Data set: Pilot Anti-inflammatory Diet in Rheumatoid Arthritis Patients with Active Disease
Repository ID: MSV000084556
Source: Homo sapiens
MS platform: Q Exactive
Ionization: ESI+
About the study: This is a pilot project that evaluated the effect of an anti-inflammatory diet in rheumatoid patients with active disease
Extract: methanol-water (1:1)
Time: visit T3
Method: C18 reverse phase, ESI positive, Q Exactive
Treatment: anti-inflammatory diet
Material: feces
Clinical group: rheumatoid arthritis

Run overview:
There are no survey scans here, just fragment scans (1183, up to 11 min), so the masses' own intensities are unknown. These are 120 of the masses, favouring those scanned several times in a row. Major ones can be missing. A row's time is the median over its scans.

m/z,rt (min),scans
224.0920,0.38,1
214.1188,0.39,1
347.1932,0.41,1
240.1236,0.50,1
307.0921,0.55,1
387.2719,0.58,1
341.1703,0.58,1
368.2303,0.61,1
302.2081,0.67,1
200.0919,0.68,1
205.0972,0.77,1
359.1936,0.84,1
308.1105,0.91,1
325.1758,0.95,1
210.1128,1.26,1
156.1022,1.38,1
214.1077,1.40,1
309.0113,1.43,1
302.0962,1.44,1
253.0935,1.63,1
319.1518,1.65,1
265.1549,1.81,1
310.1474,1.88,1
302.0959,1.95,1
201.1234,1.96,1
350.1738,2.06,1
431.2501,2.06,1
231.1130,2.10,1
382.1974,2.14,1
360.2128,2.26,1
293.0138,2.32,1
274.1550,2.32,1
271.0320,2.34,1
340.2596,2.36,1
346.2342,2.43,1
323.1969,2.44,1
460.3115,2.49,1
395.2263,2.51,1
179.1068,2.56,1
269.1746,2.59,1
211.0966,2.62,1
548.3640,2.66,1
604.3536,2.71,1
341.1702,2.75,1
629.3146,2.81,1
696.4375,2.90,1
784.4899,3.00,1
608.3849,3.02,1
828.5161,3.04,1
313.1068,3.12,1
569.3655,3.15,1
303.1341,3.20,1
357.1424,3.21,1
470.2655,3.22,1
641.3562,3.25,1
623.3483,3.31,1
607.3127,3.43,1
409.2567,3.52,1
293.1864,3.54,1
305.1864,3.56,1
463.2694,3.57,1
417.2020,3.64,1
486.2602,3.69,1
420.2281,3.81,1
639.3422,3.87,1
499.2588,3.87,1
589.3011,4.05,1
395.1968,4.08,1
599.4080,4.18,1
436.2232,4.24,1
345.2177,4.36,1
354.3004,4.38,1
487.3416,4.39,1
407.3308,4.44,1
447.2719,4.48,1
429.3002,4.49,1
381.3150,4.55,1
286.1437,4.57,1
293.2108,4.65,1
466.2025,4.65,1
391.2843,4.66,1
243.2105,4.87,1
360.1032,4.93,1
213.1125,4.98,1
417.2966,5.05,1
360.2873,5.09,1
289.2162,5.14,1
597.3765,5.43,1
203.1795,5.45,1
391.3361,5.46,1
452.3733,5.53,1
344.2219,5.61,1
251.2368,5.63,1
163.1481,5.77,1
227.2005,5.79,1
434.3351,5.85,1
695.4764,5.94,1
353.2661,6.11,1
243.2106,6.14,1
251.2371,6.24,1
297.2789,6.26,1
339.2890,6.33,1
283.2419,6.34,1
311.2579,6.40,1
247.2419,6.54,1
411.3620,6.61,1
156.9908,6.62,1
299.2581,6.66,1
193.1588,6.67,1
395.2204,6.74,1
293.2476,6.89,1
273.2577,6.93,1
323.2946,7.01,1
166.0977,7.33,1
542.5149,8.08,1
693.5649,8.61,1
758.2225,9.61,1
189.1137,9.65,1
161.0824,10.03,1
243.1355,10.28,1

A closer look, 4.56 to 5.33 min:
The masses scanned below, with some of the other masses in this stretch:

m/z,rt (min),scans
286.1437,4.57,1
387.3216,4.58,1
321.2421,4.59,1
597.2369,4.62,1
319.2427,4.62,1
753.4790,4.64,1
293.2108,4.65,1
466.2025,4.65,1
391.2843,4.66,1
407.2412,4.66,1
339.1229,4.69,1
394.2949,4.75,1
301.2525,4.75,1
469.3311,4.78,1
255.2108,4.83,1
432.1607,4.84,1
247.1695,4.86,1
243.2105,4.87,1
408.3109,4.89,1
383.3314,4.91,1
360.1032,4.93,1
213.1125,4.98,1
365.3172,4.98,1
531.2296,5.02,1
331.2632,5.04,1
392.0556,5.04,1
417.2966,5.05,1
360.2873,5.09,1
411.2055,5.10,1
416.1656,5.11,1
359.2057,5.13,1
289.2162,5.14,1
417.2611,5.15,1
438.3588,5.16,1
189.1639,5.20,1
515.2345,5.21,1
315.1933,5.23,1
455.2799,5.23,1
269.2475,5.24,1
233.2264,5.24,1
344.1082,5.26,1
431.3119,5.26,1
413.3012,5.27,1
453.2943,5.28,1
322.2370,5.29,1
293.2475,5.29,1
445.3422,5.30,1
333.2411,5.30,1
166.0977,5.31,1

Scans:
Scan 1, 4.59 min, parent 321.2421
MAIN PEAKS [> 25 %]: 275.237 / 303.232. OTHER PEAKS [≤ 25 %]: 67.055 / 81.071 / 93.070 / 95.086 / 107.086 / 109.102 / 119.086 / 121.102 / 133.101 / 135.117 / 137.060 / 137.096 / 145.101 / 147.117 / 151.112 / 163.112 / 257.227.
Tentatively 12,15-Epoxy-13,14-dimethyloctadeca-12,14,16-trienoic acid, CC=Cc1oc(CCCCCCCCCCC(=O)O)c(C)c1C or a related isomer (C20H32O3, [M+H]+). Estimated probability 0.58.
Fragment ions:
  81.071 = C6H9+
  95.086 = C7H11+
  107.086 = C8H11+
  109.102 = C8H13+
  121.102 = C9H13+
  133.101 = C10H13+
  135.117 = C10H15+
  137.096 = C9H13O+
  147.117 = C11H15+
  151.112 = C10H15O+
  163.112 = C11H15O+
  257.227 = C19H29+
  275.237 = C19H31O+
  303.232 = C20H31O2+

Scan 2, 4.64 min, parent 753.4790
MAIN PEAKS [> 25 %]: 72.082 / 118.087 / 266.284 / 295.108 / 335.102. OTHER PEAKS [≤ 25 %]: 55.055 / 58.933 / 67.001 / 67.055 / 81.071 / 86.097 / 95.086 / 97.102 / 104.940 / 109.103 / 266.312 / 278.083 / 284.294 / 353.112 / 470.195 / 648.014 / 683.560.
Small ions: 118.087 C5H12NO2+, 97.102 C7H13+, 86.097 C5H12N+.

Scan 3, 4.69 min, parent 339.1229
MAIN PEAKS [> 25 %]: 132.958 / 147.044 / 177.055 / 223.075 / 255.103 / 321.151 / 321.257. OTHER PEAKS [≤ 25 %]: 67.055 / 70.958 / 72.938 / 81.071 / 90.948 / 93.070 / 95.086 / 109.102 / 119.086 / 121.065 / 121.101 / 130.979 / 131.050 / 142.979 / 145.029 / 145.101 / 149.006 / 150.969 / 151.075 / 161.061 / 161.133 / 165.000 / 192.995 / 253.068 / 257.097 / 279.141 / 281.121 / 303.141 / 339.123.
Likely Demethoxycurcumin, COc1cc(C=CC(=O)CC(=O)C=Cc2ccc(O)cc2)ccc1O or a close isomer (C20H18O5, [M+H]+). Estimated probability 0.88. Likely class: Diarylheptanoids.
Possible structures for C20H18O5 [M+H]+ (probability):
  Demethoxycurcumin, COc1cc(C=CC(=O)CC(=O)C=Cc2ccc(O)cc2)ccc1O, p=0.35
  COc1cccc(C=CC(=O)CC(=O)C=Cc2ccc(O)cc2)c1O, p=0.08
  COc1cc(O)ccc1C=CC(=O)CC(=O)C=Cc1ccc(O)cc1, p=0.08
  COc1ccc(C=CC(=O)CC(=O)C=Cc2ccc(O)cc2)cc1O, p=0.06
  not listed, p=0.43
Fragment ions:
  67.055 = C5H7+
  81.071 = C6H9+
  93.070 = C7H9+
  95.086 = C7H11+
  109.102 = C8H13+
  119.086 = C9H11+
  121.065 = C8H9O+
  121.101 = C9H13+
  131.050 = C9H7O+
  145.029 = C9H5O2+
  145.101 = C11H13+
  147.044 = C9H7O2+
  151.075 = C9H11O2+
  161.061 = C10H9O2+
  177.055 = C10H9O3+
  223.075 = C15H11O2+
  255.103 = C16H15O3+
  257.097 = C19H13O+
  339.123 = C20H19O5+ precursor

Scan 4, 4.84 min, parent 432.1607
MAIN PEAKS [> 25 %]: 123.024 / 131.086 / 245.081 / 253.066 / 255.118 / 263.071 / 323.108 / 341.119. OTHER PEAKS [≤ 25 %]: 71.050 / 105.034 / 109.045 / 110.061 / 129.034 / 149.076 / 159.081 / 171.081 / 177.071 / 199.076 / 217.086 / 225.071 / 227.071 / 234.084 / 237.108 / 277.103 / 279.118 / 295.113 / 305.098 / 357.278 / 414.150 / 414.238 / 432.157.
Tentative composition C26H23FNO4+. Estimated probability 0.78.
Fragment ions:
  105.034 = C7H5O+
  123.024 = C7H4FO+
  129.034 = C9H5O+
  131.086 = C10H11+
  149.076 = C10H10F+
  159.081 = C11H11O+
  227.071 = C14H11O3+
  237.108 = C17H14F+
  245.081 = C14H13O4+
  277.103 = C19H14FO+
  414.150 = C26H21FNO3+
  432.157 = C26H23FNO4+ precursor

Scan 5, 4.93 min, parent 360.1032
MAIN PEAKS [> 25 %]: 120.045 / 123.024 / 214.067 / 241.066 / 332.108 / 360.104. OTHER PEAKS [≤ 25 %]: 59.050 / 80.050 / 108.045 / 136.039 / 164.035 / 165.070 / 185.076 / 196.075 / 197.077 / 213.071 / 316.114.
Mass differences fit CO to 332.108. Small ions: 108.045 C6H6NO+. Candidate ion formulas, none certain: C22H15FNO3+, score 0.17.

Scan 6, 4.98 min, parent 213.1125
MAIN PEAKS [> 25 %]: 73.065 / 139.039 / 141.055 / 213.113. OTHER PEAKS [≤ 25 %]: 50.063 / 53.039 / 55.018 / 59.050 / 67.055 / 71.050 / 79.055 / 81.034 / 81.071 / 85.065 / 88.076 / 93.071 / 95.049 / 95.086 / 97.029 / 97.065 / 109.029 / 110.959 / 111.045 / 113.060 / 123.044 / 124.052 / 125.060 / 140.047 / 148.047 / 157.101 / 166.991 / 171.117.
C11H17O4+; most likely C11H16O4 as [M+H]+. No structure assigned. Estimated probability 0.83.
Fragment ions:
  53.039 = C4H5+
  59.050 = C3H7O+
  67.055 = C5H7+
  71.050 = C4H7O+
  73.065 = C4H9O+
  79.055 = C6H7+
  81.034 = C5H5O+
  93.071 = C7H9+
  95.049 = C6H7O+
  95.086 = C7H11+
  97.029 = C5H5O2+
  97.065 = C6H9O+
  109.029 = C6H5O2+
  111.045 = C6H7O2+
  113.060 = C6H9O2+
  123.044 = C7H7O2+
  124.052 = C7H8O2+•
  125.060 = C7H9O2+
  139.039 = C7H7O3+
  141.055 = C7H9O3+
  213.113 = C11H17O4+ precursor

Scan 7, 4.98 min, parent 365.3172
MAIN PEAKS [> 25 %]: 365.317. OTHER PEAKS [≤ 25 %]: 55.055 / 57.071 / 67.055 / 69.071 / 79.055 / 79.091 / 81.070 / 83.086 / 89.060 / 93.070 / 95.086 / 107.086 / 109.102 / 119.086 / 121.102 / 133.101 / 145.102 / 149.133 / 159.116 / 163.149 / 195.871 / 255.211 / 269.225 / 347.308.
Tentative composition C22H41N2O2+. Estimated probability 0.60.
Fragment ions:
  55.055 = C4H7+
  57.071 = C4H9+
  67.055 = C5H7+
  69.071 = C5H9+
  79.055 = C6H7+
  81.070 = C6H9+
  83.086 = C6H11+
  93.070 = C7H9+
  95.086 = C7H11+
  107.086 = C8H11+
  109.102 = C8H13+
  119.086 = C9H11+
  121.102 = C9H13+
  133.101 = C10H13+
  145.102 = C11H13+
  149.133 = C11H17+
  163.149 = C12H19+
  255.211 = C19H27+
  347.308 = C22H39N2O+
  365.317 = C22H41N2O2+ precursor

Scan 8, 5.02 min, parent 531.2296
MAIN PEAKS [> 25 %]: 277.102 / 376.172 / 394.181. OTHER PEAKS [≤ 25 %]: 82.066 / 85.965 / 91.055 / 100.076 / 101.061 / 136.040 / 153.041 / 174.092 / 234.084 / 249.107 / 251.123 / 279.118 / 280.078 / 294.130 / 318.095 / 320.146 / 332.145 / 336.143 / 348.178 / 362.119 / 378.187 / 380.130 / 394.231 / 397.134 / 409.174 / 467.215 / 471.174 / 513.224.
Mass differences fit CH2O2 + H2O to 467.215. Small ions: 100.076 C5H10NO+.

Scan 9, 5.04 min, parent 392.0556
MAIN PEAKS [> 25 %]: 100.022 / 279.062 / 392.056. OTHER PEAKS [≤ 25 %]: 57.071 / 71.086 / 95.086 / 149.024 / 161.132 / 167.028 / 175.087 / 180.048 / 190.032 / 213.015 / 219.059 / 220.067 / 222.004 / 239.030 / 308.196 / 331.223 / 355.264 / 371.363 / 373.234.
Candidate ion formulas, none certain: C16H14N3O7S+, score 0.18.

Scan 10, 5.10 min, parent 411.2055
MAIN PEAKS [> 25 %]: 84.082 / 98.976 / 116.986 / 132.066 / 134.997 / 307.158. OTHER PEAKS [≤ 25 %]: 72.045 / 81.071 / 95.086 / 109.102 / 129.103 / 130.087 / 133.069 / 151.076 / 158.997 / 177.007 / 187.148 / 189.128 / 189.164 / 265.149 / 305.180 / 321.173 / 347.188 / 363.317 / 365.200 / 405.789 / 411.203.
Mass differences fit CH2O2 to 365.200, C6H10O4 to 265.149. Small ions: 132.066 C5H10NO3+, 130.087 C6H12NO2+, 129.103 C6H13N2O+, 109.102 C8H13+, 95.086 C7H11+, 81.071 C6H9+, 72.045 C3H6NO+.

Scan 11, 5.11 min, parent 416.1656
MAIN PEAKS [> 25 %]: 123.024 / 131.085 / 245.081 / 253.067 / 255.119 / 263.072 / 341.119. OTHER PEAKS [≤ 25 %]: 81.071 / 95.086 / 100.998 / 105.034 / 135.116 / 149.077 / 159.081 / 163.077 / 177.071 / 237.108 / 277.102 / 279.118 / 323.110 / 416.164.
Small ions: 131.085 C10H11+, 95.086 C7H11+, 81.071 C6H9+.

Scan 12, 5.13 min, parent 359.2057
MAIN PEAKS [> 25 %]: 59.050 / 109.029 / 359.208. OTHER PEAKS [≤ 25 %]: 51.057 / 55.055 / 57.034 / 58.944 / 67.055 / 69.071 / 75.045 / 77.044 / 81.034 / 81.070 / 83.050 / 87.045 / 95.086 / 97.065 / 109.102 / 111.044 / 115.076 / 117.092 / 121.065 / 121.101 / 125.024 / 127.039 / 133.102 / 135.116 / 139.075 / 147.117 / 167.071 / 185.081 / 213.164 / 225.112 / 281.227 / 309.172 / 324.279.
C18H31O7+; most likely C18H30O7 as [M+H]+. No structure assigned. Estimated probability 0.77.
Fragment ions:
  55.055 = C4H7+
  57.034 = C3H5O+
  59.050 = C3H7O+
  67.055 = C5H7+
  69.071 = C5H9+
  75.045 = C3H7O2+
  81.034 = C5H5O+
  81.070 = C6H9+
  83.050 = C5H7O+
  87.045 = C4H7O2+
  95.086 = C7H11+
  97.065 = C6H9O+
  109.029 = C6H5O2+
  109.102 = C8H13+
  111.044 = C6H7O2+
  115.076 = C6H11O2+
  117.092 = C6H13O2+
  121.065 = C8H9O+
  121.101 = C9H13+
  125.024 = C6H5O3+
  127.039 = C6H7O3+
  133.102 = C10H13+
  139.075 = C8H11O2+
  147.117 = C11H15+
  167.071 = C9H11O3+
  185.081 = C9H13O4+
  213.164 = C16H21+
  225.112 = C12H17O4+
  359.208 = C18H31O7+ precursor

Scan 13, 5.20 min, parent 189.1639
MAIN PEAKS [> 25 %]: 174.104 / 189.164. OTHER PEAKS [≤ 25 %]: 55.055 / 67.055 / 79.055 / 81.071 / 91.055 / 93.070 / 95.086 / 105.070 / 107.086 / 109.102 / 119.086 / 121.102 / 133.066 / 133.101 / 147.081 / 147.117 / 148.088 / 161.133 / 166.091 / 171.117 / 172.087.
The ion is C14H21+. Estimated probability 1.00.
Fragment ions:
  67.055 = C5H7+
  79.055 = C6H7+
  81.071 = C6H9+
  91.055 = C7H7+
  93.070 = C7H9+
  95.086 = C7H11+
  105.070 = C8H9+
  107.086 = C8H11+
  109.102 = C8H13+
  119.086 = C9H11+
  121.102 = C9H13+
  133.101 = C10H13+
  147.117 = C11H15+
  161.133 = C12H17+
  189.164 = C14H21+ precursor

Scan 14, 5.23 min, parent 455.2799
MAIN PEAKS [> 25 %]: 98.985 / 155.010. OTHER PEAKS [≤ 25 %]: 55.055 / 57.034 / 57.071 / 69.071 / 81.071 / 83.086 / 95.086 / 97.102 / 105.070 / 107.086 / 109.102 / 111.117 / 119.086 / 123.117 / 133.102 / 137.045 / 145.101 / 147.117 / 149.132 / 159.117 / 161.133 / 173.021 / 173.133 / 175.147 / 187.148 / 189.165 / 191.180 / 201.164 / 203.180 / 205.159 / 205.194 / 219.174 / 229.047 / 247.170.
Small ions: 145.101 C11H13+, 109.102 C8H13+, 107.086 C8H11+, 97.102 C7H13+, 95.086 C7H11+, 83.086 C6H11+, 81.071 C6H9+, 69.071 C5H9+, 55.055 C4H7+.

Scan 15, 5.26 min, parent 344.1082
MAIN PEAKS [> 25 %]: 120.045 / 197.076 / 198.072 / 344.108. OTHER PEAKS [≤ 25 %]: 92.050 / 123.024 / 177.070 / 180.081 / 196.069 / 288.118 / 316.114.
Mass differences fit CO to 316.114. Small ions: 92.050 C6H6N+. Candidate ion formulas, none certain: C15H23NO4PS+, score 0.20; C22H15FNO2+, score 0.11.

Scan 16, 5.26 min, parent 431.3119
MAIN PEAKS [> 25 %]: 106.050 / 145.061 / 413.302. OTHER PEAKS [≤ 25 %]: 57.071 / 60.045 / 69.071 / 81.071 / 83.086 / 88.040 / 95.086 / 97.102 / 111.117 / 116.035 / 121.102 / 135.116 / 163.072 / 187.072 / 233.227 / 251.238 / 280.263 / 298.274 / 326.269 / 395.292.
C22H43N2O6+; most likely C22H42N2O6 as [M+H]+. No structure assigned. Estimated probability 0.99. Likely class: Carboxylic acids and derivatives.
Fragment ions:
  60.045 = C2H6NO+
  81.071 = C6H9+
  83.086 = C6H11+
  97.102 = C7H13+
  106.050 = C3H8NO3+
  116.035 = C4H6NO3+
  145.061 = C5H9N2O3+
  163.072 = C5H11N2O4+
  251.238 = C17H31O+
  280.263 = C18H34NO+
  298.274 = C18H36NO2+
  326.269 = C19H36NO3+
  395.292 = C22H39N2O4+
  413.302 = C22H41N2O5+

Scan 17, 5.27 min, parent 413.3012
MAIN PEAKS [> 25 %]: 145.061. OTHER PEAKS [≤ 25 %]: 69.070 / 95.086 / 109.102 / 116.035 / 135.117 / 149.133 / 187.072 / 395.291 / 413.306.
Comes out with scan 16, and together they fit one molecule, C22H42N2O6, as [M+H]+ there and [M+H-H2O]+ here. That would make the ion C22H41N2O5+.
Fragment ions:
  95.086 = C7H11+
  116.035 = C4H6NO3+
  145.061 = C5H9N2O3+
  395.291 = C22H39N2O4+
  413.306 = C22H41N2O5+ precursor

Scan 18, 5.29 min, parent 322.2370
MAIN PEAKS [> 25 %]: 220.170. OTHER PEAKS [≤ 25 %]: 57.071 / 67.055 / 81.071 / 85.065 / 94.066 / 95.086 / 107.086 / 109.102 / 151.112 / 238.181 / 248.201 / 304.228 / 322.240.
The ion is C19H32NO3+. Estimated probability 0.98.
Fragment ions:
  57.071 = C4H9+
  81.071 = C6H9+
  85.065 = C5H9O+
  94.066 = C6H8N+
  95.086 = C7H11+
  220.170 = C14H22NO+
  238.181 = C14H24NO2+
  248.201 = C16H26NO+
  304.228 = C19H30NO2+
  322.240 = C19H32NO3+ precursor

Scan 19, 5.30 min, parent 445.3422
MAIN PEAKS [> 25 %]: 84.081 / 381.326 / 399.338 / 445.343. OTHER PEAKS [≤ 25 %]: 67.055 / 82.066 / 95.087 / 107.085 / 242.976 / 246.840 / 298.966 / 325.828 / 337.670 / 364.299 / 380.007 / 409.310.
The ion is C27H45N2O3+. Estimated probability 0.99.
Fragment ions:
  67.055 = C5H7+
  82.066 = C5H8N+
  84.081 = C5H10N+
  95.087 = C7H11+
  364.299 = C26H38N+
  381.326 = C26H41N2+
  399.338 = C26H43N2O+
  445.343 = C27H45N2O3+ precursor

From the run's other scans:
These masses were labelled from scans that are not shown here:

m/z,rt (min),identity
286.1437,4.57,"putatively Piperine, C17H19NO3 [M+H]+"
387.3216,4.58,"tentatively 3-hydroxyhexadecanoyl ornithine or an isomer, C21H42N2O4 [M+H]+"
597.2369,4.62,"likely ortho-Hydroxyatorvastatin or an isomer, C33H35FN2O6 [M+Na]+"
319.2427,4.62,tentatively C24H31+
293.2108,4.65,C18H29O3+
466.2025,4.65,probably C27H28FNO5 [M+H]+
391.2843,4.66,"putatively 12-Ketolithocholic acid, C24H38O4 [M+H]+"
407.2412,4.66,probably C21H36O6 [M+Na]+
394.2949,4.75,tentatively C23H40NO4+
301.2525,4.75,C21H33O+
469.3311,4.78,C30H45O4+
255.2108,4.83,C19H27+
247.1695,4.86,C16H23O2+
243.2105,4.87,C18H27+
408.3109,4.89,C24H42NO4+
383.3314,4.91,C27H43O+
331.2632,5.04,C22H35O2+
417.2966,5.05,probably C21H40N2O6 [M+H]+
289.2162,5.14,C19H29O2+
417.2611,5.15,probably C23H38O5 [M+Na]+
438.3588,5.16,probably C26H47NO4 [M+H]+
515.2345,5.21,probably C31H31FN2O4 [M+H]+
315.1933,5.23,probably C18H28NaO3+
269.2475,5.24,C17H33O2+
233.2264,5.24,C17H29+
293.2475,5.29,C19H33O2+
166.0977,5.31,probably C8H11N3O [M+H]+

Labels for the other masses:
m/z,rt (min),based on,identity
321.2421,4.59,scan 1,"tentatively 12,15-Epoxy-13,14-dimethyloctadeca-12,14,16-trienoic acid or an isomer, C20H32O3 [M+H]+"
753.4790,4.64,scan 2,unlabelled
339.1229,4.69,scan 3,"likely Demethoxycurcumin or an isomer, C20H18O5 [M+H]+"
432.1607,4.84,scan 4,tentatively C26H23FNO4+
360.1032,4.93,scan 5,unlabelled
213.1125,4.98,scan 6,probably C11H16O4 [M+H]+
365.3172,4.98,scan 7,tentatively C22H41N2O2+
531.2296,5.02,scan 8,unlabelled
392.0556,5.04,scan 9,unlabelled
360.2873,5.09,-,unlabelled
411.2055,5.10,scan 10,unlabelled
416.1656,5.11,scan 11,unlabelled
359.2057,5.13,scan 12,probably C18H30O7 [M+H]+
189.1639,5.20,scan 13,C14H21+
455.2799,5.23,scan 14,unlabelled
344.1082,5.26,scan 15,unlabelled
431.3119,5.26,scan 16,probably C22H42N2O6 [M+H]+
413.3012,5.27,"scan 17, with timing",probably [M+H-H2O]+ of the molecule that gives 431.3119 (C22H42N2O6)
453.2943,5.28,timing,probably [M+Na]+ of the molecule that gives 431.3119 (C22H42N2O6)
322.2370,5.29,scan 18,C19H32NO3+
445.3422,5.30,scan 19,C27H45N2O3+
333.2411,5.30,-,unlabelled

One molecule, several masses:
- At 5.26 min, 3 masses probably come from one molecule, C22H42N2O6: 431.3119 [M+H]+, 453.2943 [M+Na]+ and 413.3012 [M+H-H2O]+.